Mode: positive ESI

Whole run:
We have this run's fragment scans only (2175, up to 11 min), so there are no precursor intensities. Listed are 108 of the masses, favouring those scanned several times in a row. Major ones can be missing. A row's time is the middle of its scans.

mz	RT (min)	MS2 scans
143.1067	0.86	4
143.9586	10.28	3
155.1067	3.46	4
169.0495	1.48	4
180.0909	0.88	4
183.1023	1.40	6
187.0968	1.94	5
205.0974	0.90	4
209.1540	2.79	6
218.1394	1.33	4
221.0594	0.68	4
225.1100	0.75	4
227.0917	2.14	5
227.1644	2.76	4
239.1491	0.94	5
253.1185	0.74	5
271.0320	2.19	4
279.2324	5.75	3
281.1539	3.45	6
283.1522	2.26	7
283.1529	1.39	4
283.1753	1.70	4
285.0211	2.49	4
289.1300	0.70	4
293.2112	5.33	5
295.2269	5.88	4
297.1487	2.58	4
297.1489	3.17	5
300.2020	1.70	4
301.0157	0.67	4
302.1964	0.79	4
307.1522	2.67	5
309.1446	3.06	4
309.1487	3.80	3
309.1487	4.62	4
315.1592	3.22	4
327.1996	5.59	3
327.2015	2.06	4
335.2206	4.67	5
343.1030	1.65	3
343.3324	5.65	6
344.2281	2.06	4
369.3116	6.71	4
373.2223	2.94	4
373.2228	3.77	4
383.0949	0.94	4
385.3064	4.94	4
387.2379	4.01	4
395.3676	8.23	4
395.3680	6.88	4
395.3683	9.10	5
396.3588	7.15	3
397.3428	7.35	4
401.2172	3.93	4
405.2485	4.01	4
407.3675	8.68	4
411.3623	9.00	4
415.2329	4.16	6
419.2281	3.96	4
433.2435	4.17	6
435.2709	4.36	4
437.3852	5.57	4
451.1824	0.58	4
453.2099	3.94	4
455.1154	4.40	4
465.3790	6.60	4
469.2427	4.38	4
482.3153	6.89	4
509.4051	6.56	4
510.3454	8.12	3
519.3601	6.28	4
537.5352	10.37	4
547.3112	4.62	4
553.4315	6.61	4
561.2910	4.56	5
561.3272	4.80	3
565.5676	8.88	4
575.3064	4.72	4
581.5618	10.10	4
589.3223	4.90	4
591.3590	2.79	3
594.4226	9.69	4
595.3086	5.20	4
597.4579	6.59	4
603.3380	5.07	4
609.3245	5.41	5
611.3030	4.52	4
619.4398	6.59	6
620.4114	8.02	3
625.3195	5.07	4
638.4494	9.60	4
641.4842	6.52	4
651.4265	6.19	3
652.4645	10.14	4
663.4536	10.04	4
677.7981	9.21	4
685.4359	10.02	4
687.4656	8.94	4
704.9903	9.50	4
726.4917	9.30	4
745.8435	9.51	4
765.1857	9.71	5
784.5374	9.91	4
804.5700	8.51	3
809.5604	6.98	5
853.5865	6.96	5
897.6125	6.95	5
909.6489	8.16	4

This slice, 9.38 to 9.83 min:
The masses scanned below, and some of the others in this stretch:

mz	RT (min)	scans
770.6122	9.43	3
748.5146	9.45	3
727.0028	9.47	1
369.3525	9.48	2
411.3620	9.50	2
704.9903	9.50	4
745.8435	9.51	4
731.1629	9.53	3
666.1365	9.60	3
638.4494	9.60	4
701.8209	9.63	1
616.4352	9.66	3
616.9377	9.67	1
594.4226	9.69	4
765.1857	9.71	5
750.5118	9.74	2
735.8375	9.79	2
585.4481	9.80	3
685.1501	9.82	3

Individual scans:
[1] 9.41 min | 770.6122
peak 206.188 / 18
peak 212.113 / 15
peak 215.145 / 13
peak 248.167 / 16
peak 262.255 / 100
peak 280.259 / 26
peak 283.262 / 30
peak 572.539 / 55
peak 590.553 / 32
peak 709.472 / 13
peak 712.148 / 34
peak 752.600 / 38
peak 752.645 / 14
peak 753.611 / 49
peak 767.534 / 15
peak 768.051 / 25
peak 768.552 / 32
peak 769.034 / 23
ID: Best ion formula, uncertain: C44H84NO9+. A better scan would help confirm this.

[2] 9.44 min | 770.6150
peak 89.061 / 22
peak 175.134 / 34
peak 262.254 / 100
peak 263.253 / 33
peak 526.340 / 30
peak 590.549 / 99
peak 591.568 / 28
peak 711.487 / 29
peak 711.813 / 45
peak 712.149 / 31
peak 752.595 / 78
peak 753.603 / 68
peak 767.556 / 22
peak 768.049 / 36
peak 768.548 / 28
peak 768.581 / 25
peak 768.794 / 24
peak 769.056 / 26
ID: Ion C44H84NO9+, likely [M+H]+ of C44H83NO9; structure open.

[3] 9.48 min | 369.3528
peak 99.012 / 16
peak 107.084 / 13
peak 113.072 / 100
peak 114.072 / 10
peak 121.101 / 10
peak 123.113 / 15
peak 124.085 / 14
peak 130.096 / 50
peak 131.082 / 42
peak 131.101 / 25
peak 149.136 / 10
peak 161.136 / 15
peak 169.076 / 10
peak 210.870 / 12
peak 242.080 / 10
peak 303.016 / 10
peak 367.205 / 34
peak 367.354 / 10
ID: Ion formula C27H45+; adduct and structure open. A better scan would help confirm this. Much of the strong signal is not assigned to this ion.

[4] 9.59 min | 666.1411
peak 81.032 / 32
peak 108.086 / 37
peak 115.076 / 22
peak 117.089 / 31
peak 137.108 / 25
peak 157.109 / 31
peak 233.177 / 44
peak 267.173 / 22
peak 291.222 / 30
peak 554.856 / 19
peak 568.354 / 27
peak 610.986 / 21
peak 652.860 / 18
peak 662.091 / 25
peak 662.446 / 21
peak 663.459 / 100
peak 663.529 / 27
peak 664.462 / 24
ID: By mass alone: 157.109 C6H13N4O+, 115.076 C6H11O2+.

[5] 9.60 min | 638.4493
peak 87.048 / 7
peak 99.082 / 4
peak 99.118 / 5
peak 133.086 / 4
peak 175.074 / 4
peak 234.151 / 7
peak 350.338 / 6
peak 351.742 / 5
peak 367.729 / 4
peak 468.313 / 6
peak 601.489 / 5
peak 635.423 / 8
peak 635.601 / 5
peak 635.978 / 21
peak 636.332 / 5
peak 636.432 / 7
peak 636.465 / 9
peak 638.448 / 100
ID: No confident match or formula.

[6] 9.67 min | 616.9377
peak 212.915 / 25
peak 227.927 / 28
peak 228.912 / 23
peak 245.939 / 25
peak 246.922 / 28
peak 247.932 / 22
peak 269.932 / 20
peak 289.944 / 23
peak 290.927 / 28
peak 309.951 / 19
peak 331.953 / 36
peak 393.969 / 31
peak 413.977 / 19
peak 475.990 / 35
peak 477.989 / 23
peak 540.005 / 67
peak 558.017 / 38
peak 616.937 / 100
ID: Likely inorganic or metal-containing ion.

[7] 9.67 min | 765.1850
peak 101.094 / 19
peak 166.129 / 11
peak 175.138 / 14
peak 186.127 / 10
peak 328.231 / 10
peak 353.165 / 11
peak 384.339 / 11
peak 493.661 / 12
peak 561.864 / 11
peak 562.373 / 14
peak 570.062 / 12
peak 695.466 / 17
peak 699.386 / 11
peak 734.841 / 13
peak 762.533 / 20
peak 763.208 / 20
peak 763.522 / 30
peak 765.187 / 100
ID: Best ion formula, uncertain: C32H38NaO20+. A better scan would help confirm this.

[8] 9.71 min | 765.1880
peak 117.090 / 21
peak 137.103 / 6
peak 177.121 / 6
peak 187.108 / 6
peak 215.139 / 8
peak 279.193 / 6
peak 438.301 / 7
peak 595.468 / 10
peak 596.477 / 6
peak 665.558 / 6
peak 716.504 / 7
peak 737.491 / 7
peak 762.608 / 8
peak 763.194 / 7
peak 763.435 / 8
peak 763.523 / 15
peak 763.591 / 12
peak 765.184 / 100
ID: Best ion formula, uncertain: C32H38NaO20+. A better scan would help confirm this.

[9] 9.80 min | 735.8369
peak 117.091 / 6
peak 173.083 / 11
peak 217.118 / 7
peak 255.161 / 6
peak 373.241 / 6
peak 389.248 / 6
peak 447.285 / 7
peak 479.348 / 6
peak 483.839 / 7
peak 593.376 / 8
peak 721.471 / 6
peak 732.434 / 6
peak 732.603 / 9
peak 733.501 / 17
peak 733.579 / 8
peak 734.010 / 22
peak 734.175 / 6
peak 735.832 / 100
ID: By mass alone: 173.083 C9H9N4+, 117.091 C6H13O2+.

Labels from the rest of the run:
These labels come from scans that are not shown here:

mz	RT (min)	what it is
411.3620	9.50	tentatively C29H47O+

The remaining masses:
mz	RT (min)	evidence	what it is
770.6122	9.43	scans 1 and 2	probably C44H83NO9 [M+H]+
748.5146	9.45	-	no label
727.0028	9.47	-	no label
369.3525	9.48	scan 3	probably C27H45+ (the spectrum may be mixed)
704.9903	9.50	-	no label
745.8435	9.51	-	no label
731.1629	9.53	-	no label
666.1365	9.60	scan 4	no label
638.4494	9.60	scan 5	no label
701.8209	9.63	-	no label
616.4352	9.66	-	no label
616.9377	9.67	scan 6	probably an inorganic or metal-containing ion
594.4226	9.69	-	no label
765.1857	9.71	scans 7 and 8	tentatively C32H38NaO20+, in a PEG-type series, so probably a contaminant
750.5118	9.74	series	likely a PEG-type polymer or detergent, in a series with steps of C2H4O
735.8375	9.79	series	likely a PEG-type polymer or detergent, in a series with steps of C2H4O
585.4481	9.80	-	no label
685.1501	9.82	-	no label